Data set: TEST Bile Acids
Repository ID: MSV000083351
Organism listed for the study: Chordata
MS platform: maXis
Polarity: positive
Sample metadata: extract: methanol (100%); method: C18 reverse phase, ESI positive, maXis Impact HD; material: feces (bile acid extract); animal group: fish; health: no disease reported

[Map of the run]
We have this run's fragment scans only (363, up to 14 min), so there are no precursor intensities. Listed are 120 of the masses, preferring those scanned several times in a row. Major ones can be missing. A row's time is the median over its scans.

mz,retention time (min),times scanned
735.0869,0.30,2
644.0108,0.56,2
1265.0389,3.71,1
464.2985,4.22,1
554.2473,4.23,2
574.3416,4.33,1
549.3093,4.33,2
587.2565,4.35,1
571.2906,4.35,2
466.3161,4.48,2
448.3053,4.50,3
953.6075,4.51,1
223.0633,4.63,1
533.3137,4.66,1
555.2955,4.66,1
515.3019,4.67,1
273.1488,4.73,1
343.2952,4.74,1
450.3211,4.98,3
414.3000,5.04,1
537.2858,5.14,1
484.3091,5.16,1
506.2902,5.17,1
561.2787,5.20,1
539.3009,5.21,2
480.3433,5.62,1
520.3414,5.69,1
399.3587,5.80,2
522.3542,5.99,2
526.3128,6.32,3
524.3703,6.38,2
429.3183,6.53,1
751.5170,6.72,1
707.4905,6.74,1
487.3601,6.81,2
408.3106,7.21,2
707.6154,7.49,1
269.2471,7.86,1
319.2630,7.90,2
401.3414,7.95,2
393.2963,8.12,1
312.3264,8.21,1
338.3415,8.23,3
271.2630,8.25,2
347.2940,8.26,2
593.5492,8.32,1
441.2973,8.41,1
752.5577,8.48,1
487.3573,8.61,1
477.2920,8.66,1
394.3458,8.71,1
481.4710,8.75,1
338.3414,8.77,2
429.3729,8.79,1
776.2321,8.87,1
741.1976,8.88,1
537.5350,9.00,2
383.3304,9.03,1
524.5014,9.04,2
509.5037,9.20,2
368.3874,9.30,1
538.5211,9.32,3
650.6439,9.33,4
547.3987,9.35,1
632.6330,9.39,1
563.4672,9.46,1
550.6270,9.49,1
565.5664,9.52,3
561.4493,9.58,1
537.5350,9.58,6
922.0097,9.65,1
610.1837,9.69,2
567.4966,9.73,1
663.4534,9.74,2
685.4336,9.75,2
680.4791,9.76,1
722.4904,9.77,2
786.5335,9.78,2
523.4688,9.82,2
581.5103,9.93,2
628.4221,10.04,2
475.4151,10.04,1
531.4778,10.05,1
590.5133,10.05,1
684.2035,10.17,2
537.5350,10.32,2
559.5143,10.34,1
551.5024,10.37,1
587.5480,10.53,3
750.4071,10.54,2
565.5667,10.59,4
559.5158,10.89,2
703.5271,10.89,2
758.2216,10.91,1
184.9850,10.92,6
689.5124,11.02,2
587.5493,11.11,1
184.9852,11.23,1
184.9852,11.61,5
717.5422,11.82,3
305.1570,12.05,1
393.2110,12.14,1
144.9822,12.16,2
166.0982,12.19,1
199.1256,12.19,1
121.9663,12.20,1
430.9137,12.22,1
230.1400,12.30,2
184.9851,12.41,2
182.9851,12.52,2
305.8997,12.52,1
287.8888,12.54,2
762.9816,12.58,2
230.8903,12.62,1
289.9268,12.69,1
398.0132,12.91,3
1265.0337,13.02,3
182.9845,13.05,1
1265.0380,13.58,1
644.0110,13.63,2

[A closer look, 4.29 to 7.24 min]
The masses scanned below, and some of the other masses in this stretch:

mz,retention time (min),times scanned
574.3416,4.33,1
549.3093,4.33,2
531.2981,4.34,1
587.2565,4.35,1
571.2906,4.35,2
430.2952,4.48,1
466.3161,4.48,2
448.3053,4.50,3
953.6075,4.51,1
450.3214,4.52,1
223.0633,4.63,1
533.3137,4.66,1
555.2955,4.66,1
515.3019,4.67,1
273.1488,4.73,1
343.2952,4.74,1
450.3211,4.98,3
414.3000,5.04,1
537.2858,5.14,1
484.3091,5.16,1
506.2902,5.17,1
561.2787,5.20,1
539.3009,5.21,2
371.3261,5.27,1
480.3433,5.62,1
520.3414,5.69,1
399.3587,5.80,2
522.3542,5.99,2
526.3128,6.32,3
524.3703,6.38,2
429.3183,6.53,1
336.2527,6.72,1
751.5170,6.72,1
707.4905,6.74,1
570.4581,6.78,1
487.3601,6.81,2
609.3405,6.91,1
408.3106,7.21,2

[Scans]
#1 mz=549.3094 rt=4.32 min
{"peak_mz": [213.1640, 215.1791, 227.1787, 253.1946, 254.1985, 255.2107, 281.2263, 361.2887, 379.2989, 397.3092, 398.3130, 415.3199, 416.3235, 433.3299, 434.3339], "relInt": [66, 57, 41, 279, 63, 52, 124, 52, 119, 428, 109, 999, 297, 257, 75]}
Ion formula probably C27H49O9S+. Another ion of the same compound would help confirm this.

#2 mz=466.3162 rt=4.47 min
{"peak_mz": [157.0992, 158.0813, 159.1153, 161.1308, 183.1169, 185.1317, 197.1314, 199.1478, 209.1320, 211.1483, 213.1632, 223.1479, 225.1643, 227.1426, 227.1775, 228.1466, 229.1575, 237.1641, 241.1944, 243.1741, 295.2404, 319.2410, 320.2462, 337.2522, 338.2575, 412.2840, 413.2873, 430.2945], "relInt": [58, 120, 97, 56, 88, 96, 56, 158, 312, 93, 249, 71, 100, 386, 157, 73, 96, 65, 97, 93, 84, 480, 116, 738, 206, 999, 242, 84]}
[M+H]+ of C26H43NO6. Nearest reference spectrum glycocholic acid, CC(CCC(=O)NCC(=O)O)C1CCC2C3C(O)CC4CC(O)CCC4(C)C3CC(O)C12C; the fit is partial, so an isomer is as likely. Could also be glycohyocholic acid (CC(CCC(=O)NCC(=O)O)C1CCC2C3C(O)C(O)C4CC(O)CCC4(C)C3CCC12C).
Peak assignments:
  158.0813 = C7H12NO3+
  183.1169 = C14H15+
  185.1317 = C14H17+
  197.1314 = C15H17+
  199.1478 = C15H19+
  209.1320 = C16H17+
  211.1483 = C16H19+
  213.1632 = C16H21+
  223.1479 = C17H19+
  225.1643 = C17H21+
  227.1426 = C16H19O+
  229.1575 = C16H21O+
  237.1641 = C18H21+
  241.1944 = C18H25+
  243.1741 = C17H23O+
  319.2410 = C24H31+
  337.2522 = C24H33O+
  412.2840 = C26H38NO3+ (loss of 3 H2O)

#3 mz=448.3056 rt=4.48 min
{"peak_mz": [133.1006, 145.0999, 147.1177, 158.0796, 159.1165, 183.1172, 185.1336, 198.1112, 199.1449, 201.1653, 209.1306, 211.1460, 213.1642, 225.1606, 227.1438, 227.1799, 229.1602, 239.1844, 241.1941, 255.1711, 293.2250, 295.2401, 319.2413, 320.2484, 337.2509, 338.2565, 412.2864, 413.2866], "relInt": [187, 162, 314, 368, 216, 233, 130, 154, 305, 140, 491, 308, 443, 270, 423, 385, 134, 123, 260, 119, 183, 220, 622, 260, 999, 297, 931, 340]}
Comes out with scan 2, and the two masses fit one molecule, C26H43NO6, as [M+H]+ there and [M+H-H2O]+ here. glycocholic acid, C26H43NO6, [M+H-H2O]+, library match (level 2). SMILES CC(CCC(=O)NCC(=O)O)C1CCC2C3C(O)CC4CC(O)CCC4(C)C3CC(O)C12C.
Peak assignments:
  133.1006 = C10H13+
  159.1165 = C12H15+
  183.1172 = C14H15+
  213.1642 = C16H21+
  227.1799 = C17H23+
  241.1941 = C18H25+
  319.2413 = C24H31+
  320.2484 = C24H32+•
  337.2509 = C24H33O+

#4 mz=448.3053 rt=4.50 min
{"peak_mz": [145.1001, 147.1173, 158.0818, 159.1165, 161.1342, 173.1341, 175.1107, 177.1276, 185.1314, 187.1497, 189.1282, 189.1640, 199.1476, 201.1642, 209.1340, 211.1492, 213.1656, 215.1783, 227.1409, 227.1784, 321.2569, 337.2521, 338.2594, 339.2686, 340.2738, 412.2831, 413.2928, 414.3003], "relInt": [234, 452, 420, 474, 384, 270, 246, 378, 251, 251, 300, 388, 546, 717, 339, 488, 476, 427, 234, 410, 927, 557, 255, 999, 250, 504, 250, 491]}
Elutes with scan 2, and together they fit one molecule, C26H43NO6, as [M+H]+ there and [M+H-H2O]+ here. Tentatively glycocholic acid, CC(CCC(=O)NCC(=O)O)C1CCC2C3C(O)CC4CC(O)CCC4(C)C3CC(O)C12C or a related isomer (C26H43NO6, [M+H-H2O]+). Estimated probability 0.64. Likely class: Steroids and steroid derivatives.
Peak assignments:
  145.1001 = C11H13+
  147.1173 = C11H15+
  158.0818 = C7H12NO3+
  159.1165 = C12H15+
  175.1107 = C12H15O+
  177.1276 = C12H17O+
  185.1314 = C14H17+
  189.1640 = C14H21+
  199.1476 = C15H19+
  201.1642 = C15H21+
  215.1783 = C16H23+
  227.1784 = C17H23+
  321.2569 = C24H33+
  337.2521 = C24H33O+
  338.2594 = C24H34O+•
  339.2686 = C24H35O+ (loss of C2H7NO4)
  412.2831 = C26H38NO3+ (loss of 2 H2O)
  413.2928 = C26H39NO3+•

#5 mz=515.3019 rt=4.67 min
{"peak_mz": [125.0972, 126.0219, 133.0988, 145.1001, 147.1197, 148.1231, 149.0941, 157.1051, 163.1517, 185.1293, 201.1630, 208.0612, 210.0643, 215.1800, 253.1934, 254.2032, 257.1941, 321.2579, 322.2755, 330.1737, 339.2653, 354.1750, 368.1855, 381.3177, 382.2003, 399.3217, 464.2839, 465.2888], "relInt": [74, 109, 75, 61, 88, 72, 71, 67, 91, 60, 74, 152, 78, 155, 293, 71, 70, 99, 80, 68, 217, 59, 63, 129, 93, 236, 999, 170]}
Ion formula probably C27H47O7S+. A better scan would help confirm this.

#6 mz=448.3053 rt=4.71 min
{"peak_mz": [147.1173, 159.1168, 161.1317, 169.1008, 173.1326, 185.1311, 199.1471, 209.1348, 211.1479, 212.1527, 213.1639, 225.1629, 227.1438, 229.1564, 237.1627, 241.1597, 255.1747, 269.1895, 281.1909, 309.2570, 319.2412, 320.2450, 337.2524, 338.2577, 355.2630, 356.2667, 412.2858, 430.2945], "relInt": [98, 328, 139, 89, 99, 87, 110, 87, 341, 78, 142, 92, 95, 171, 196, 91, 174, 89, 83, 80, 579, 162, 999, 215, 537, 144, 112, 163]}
This mass peaks at the same time as that of scan 2, and together they fit one molecule, C26H43NO6, as [M+H]+ there and [M+H-H2O]+ here. So this ion is probably C26H42NO5+.
Peak assignments:
  147.1173 = C11H15+
  159.1168 = C12H15+
  161.1317 = C12H17+
  169.1008 = C13H13+
  173.1326 = C13H17+
  199.1471 = C15H19+
  211.1479 = C16H19+
  213.1639 = C16H21+
  225.1629 = C17H21+
  237.1627 = C18H21+
  255.1747 = C18H23O+ (loss of C8H19NO4)
  269.1895 = C19H25O+ (loss of C7H17NO4)
  309.2570 = C23H33+ (loss of C3H9NO5)
  319.2412 = C24H31+
  337.2524 = C24H33O+
  355.2630 = C24H35O2+ (loss of C2H7NO3)
  430.2945 = C26H40NO4+ (loss of H2O)

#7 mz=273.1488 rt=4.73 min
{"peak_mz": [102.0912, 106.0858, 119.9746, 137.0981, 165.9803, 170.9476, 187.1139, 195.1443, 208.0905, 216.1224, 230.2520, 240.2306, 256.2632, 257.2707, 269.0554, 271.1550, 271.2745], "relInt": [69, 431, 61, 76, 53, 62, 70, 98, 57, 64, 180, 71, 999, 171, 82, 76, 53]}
Fragments with one fitting formula: 106.0858 C4H12NO2+, 102.0912 C5H12NO+.

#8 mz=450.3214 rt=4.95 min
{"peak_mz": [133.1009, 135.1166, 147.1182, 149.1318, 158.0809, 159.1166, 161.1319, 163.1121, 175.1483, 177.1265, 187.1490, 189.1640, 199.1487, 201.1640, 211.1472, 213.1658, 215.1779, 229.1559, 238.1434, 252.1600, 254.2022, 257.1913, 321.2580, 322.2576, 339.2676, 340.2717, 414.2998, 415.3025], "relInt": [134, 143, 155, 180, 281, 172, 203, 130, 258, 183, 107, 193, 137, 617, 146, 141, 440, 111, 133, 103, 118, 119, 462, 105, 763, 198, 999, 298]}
[M+H]+ of C26H43NO5, probably Glycoursodeoxycholic acid, CC(CCC(=O)NCC(=O)O)C1CCC2C3C(O)CC4CC(O)CCC4(C)C3CCC12C. Estimated probability 0.83. Likely class: Steroids and steroid derivatives.
Structure candidates for C26H43NO5 [M+H]+, most likely first:
  Glycoursodeoxycholic acid, CC(CCC(=O)NCC(=O)O)C1CCC2C3C(O)CC4CC(O)CCC4(C)C3CCC12C, p=0.83
  glycodeoxycholic acid, CC(CCC(=O)NCC(=O)O)C1CCC2C3CCC4CC(O)CCC4(C)C3CC(O)C12C, p=0.03
  other, p=0.14
Peak assignments:
  133.1009 = C10H13+
  135.1166 = C10H15+
  149.1318 = C11H17+
  158.0809 = C7H12NO3+
  159.1166 = C12H15+
  161.1319 = C12H17+
  163.1121 = C11H15O+
  175.1483 = C13H19+
  177.1265 = C12H17O+
  189.1640 = C14H21+
  199.1487 = C15H19+
  201.1640 = C15H21+
  211.1472 = C16H19+
  238.1434 = C13H20NO3+
  252.1600 = C14H22NO3+ (loss of C12H22O2)
  254.2022 = C19H26+•
  321.2580 = C24H33+
  322.2576 = C16H36NO5+ (loss of C10H8)
  339.2676 = C24H35O+
  414.2998 = C26H40NO3+ (loss of 2 H2O)

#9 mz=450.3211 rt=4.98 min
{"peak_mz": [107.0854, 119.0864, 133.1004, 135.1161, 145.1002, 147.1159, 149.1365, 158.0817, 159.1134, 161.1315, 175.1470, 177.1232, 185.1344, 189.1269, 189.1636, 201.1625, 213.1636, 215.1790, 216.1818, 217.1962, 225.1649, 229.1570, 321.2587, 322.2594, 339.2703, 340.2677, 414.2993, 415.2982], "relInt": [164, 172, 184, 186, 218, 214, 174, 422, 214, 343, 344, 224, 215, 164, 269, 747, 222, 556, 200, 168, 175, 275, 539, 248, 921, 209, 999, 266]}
[M+H]+ of C26H43NO5, probably Glycoursodeoxycholic acid, CC(CCC(=O)NCC(=O)O)C1CCC2C3C(O)CC4CC(O)CCC4(C)C3CCC12C.

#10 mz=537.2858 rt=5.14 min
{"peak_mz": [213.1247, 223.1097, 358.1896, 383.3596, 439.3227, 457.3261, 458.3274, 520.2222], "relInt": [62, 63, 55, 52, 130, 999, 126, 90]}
C27H46NaO7S+; most likely C27H46O7S as [M+Na]+. No structure assigned.

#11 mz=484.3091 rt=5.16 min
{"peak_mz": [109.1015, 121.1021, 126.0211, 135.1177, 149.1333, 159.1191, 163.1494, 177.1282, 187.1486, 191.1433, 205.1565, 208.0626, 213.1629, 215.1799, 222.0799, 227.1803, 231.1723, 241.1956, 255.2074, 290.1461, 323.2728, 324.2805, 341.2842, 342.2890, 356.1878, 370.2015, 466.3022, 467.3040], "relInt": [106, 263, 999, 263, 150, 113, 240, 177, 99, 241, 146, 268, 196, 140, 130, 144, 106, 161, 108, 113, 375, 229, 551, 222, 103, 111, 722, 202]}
[M+H]+ of C26H45NO5S; best candidate, uncertain: Taurolithocholic acid, CC(CCC(=O)NCCS(=O)(=O)O)C1CCC2C3CCC4CC(O)CCC4(C)C3CCC12C. Estimated probability 0.57. Likely class: Steroids and steroid derivatives.
Structure candidates for C26H45NO5S [M+H]+, most likely first:
  Taurolithocholic acid, CC(CCC(=O)NCCS(=O)(=O)O)C1CCC2C3CCC4CC(O)CCC4(C)C3CCC12C, p=0.57
  CC(CCC(=O)NCCS(=O)(=O)O)C1CCC2C3CCC4CC(O)CCC4(C)C3CC(C)C12, p=0.04
  other, p=0.39
Peak assignments:
  109.1015 = C8H13+
  126.0211 = C2H8NO3S+
  159.1191 = C9H19S+
  187.1486 = C14H19+
  191.1433 = C13H19O+
  208.0626 = C7H14NO4S+
  213.1629 = C16H21+
  215.1799 = C16H23+
  222.0799 = C8H16NO4S+
  241.1956 = C18H25+
  323.2728 = C24H35+
  324.2805 = C24H36+•
  341.2842 = C24H37O+
  356.1878 = C18H30NO4S+ (loss of C8H16O)

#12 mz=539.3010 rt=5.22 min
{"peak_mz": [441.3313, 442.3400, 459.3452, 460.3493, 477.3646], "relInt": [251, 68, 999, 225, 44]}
C27H48NaO7S+; most likely C27H48O7S as [M+Na]+. No structure assigned. Estimated probability 0.86. Likely class: Steroids and steroid derivatives.
Peak assignments:
  459.3452 = C27H48NaO4+ (loss of SO3)

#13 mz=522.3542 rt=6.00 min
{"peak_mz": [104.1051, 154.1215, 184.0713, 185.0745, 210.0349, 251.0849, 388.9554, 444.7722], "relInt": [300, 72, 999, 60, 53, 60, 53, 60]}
Ion formula probably C26H53NO7P+. Another ion of the same compound would help confirm this.

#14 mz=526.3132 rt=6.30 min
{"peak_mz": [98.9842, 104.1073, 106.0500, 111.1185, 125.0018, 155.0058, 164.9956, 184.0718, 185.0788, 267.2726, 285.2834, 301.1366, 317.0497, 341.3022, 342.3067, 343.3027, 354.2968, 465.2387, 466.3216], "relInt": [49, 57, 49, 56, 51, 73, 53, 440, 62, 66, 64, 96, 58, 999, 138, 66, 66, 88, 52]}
Composition C24H49NO9P+; not identified further. A better scan would help confirm this.

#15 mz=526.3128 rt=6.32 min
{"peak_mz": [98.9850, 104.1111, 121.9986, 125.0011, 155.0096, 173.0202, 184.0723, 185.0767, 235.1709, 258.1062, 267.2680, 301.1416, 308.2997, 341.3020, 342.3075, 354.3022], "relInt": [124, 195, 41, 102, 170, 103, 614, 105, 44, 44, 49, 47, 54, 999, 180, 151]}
Composition C24H49NO9P+; not identified further. A better scan would help confirm this.

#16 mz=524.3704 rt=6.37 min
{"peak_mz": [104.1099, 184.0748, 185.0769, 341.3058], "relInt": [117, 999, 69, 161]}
Composition C26H55NO7P+; not identified further. A better scan would help confirm this. Estimated probability 0.98.
Peak assignments:
  184.0748 = C12H10NO+
  341.3058 = C21H41O3+ (loss of C5H14NO4P)

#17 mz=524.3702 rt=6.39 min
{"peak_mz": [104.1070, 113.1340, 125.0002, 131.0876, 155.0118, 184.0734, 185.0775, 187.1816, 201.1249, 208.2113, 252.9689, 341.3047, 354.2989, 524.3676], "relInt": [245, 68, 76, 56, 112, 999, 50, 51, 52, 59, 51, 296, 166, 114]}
Lipid: LPC 18:0 (C26H54NO7P, [M+H]+).
Peak assignments:
  104.1070 = C5H14NO+
  125.0002 = C2H6O4P+
  184.0734 = C5H15NO4P+
  341.3047 = C21H41O3+ (loss of C5H14NO4P)
  354.2989 = C21H40NO3+
  524.3676 = C26H55NO7P+ precursor

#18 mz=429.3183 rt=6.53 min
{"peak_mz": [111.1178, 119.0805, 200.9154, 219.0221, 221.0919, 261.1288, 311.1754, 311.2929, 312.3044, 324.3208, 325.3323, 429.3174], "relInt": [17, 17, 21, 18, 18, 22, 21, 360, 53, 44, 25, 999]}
Unassigned.

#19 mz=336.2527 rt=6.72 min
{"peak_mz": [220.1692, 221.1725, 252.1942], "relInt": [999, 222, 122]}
Candidate ion formulas, none certain: C20H34NO3+, score 0.38.

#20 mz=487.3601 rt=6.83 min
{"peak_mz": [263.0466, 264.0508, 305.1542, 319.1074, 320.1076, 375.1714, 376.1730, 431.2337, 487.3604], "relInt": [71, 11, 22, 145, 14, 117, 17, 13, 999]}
Ion formula probably C25H52NaO7+. Another ion of the same compound would help confirm this.

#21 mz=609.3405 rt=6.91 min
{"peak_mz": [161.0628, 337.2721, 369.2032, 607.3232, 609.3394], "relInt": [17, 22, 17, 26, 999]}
Ion formula probably C34H50NaO8+.

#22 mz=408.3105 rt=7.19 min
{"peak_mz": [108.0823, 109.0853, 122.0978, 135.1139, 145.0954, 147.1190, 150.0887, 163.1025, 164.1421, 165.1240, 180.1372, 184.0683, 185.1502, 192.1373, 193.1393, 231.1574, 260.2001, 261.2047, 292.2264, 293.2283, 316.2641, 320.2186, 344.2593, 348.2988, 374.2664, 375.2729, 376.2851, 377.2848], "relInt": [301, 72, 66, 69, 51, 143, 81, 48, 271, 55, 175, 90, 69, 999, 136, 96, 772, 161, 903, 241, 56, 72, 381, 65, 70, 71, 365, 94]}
Composition C24H42NO4+; not identified further. Estimated probability 0.97.
Structure candidates, most likely first:
  7alpha-hydroxy-3-oxo-5beta-cholan-24-oate, CC(CCC(=O)O)C1CCC2C3C(O)CC4CC(=O)CCC4(C)C3CCC12C as [M+NH4]+, p=0.06
  Mirabilene A isonitrile, [C-]#[N+]C(C)CC=C(C)C=C(C)C(CC(CC(CC(CC=C)OC)OC)OC)OC as [M+H]+, p=0.03
  3a,7k-chenodeoxy-cholic-acid, CC(CCC(=O)O)C1CCC2C3C(=O)CC4CC(O)CCC4(C)C3CCC12C as [M+NH4]+, p=0.03
  other, p=0.88
Peak assignments:
  180.1372 = C11H18NO+
  192.1373 = C12H18NO+
  260.2001 = C17H26NO+ (loss of C7H16O3)
  292.2264 = C18H30NO2+ (loss of C6H12O2)
  316.2641 = C21H34NO+ (loss of C3H8O3)
  376.2851 = C23H38NO3+ (loss of CH4O)

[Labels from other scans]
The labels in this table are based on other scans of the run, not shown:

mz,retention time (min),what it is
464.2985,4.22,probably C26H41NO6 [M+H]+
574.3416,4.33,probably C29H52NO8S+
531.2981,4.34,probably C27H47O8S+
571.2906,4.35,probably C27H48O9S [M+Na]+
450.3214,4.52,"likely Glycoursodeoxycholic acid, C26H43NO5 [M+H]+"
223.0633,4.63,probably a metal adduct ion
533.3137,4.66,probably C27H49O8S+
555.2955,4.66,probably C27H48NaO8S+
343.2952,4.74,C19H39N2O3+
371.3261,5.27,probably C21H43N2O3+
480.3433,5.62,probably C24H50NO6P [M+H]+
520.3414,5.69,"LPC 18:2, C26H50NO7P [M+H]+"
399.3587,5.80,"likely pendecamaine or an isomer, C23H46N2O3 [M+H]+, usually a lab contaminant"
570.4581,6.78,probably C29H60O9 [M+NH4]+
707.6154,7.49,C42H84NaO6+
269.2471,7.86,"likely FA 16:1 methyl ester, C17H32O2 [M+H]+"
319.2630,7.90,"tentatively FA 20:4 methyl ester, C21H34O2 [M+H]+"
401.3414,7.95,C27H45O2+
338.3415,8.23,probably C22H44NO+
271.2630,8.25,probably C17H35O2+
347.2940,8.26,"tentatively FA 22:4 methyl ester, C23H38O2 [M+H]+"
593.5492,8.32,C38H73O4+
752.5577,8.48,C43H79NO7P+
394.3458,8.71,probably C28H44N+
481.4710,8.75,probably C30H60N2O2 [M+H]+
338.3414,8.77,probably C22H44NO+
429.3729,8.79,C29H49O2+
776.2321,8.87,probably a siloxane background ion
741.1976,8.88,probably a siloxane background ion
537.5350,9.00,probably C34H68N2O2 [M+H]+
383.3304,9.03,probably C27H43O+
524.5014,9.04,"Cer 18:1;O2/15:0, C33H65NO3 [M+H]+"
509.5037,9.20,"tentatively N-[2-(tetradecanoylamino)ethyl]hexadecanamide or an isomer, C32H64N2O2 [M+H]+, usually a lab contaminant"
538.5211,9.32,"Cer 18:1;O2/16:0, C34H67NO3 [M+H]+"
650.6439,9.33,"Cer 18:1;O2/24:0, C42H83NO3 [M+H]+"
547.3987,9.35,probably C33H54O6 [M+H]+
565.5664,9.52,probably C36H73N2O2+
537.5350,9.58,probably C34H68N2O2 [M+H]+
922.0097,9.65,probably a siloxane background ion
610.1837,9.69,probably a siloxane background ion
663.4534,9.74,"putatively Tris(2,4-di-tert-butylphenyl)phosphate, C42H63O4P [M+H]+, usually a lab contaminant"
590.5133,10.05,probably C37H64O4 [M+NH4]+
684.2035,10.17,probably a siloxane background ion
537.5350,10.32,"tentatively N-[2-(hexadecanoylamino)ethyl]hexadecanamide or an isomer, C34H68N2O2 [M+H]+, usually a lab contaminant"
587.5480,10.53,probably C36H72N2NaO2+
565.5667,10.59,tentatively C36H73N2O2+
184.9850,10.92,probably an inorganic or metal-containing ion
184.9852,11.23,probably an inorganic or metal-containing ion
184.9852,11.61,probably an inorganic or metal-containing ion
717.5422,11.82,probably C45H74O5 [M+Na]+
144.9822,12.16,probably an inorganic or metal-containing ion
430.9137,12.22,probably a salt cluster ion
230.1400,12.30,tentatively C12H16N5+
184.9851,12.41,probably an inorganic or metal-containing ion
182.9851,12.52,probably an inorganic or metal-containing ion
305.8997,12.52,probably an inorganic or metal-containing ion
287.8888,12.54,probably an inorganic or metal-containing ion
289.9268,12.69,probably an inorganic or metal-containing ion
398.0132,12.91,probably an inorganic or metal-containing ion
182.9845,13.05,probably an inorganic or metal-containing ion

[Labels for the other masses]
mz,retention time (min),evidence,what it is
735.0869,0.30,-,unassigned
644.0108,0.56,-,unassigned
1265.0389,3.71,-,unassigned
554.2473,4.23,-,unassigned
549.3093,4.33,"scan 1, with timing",probably [M+H]+ of the molecule that gives 571.2906 (C27H48O9S)
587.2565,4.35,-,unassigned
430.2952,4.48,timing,probably [M+H-2H2O]+ of the molecule that gives 448.3053 (putatively glycocholic acid)
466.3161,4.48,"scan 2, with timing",probably [M+H]+ of the molecule that gives 448.3053 (putatively glycocholic acid)
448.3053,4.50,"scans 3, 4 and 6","putatively glycocholic acid, C26H43NO6 [M+H-H2O]+"
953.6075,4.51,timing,probably [2M+Na]+ of the molecule that gives 448.3053 (putatively glycocholic acid)
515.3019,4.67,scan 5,tentatively C27H47O7S+
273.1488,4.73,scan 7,unassigned
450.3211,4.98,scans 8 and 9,"likely Glycoursodeoxycholic acid, C26H43NO5 [M+H]+"
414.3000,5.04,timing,probably [M+H-2H2O]+ of the molecule that gives 450.3211 (likely Glycoursodeoxycholic acid)
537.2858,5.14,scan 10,probably C27H46O7S [M+Na]+
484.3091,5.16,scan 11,"tentatively Taurolithocholic acid, C26H45NO5S [M+H]+"
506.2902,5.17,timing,probably [M+Na]+ of the molecule that gives 484.3091 (tentatively Taurolithocholic acid)
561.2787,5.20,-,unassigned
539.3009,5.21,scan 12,probably C27H48O7S [M+Na]+
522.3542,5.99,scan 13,tentatively C26H53NO7P+
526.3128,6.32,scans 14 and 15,probably C24H49NO9P+
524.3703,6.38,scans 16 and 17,"LPC 18:0, C26H54NO7P [M+H]+"
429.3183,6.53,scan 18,unassigned
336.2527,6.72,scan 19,unassigned
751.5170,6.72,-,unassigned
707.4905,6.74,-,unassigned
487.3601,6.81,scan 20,tentatively C25H52NaO7+
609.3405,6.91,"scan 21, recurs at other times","tentatively C34H50NaO8+ (perhaps background, or a peak's tail)"
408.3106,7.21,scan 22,C24H42NO4+
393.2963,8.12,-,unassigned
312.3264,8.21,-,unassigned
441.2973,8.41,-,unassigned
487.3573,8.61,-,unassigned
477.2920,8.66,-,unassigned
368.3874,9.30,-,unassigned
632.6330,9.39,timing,probably [M+H-H2O]+ of the molecule that gives 650.6439 (Cer 18:1;O2/24:0)
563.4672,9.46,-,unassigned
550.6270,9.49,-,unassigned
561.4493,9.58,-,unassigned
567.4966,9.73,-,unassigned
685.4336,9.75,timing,"probably [M+Na]+ of the molecule that gives 663.4534 (putatively Tris(2,4-di-tert-butylphenyl)phosphate), usually a lab contaminant"
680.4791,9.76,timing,"probably [M+NH4]+ of the molecule that gives 663.4534 (putatively Tris(2,4-di-tert-butylphenyl)phosphate), usually a lab contaminant"
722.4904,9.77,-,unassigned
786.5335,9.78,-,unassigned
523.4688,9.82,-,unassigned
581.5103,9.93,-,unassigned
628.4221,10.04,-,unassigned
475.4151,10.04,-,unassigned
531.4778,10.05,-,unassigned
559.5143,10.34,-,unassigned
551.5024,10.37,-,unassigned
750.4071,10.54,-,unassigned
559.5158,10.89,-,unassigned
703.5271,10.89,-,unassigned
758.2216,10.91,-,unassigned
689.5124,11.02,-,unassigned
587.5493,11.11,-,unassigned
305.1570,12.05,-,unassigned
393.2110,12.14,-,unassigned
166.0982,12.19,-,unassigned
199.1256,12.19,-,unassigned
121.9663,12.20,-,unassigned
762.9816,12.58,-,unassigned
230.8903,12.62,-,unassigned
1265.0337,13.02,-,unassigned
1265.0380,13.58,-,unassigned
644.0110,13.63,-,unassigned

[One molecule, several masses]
- At 4.35 min, 2 masses probably come from one molecule, C27H48O9S: 571.2906 [M+Na]+ and 549.3093 [M+H]+.
- At 4.50 min, 4 masses probably come from one molecule, putatively glycocholic acid (C26H43NO6): 448.3053 [M+H-H2O]+, 466.3161 [M+H]+, 430.2952 [M+H-2H2O]+ and 953.6075 [2M+Na]+.
- At 4.98 min, 2 masses probably come from one molecule, likely Glycoursodeoxycholic acid (C26H43NO5): 450.3211 [M+H]+ and 414.3000 [M+H-2H2O]+.
- At 5.16 min, 2 masses probably come from one molecule, tentatively Taurolithocholic acid (C26H45NO5S): 484.3091 [M+H]+ and 506.2902 [M+Na]+.
- At 9.33 min, 2 masses probably come from one molecule, Cer 18:1;O2/24:0 (C42H83NO3): 650.6439 [M+H]+ and 632.6330 [M+H-H2O]+.
- At 9.74 min, 3 masses probably come from one molecule, putatively Tris(2,4-di-tert-butylphenyl)phosphate (C42H63O4P), usually a lab contaminant: 663.4534 [M+H]+, 685.4336 [M+Na]+ and 680.4791 [M+NH4]+.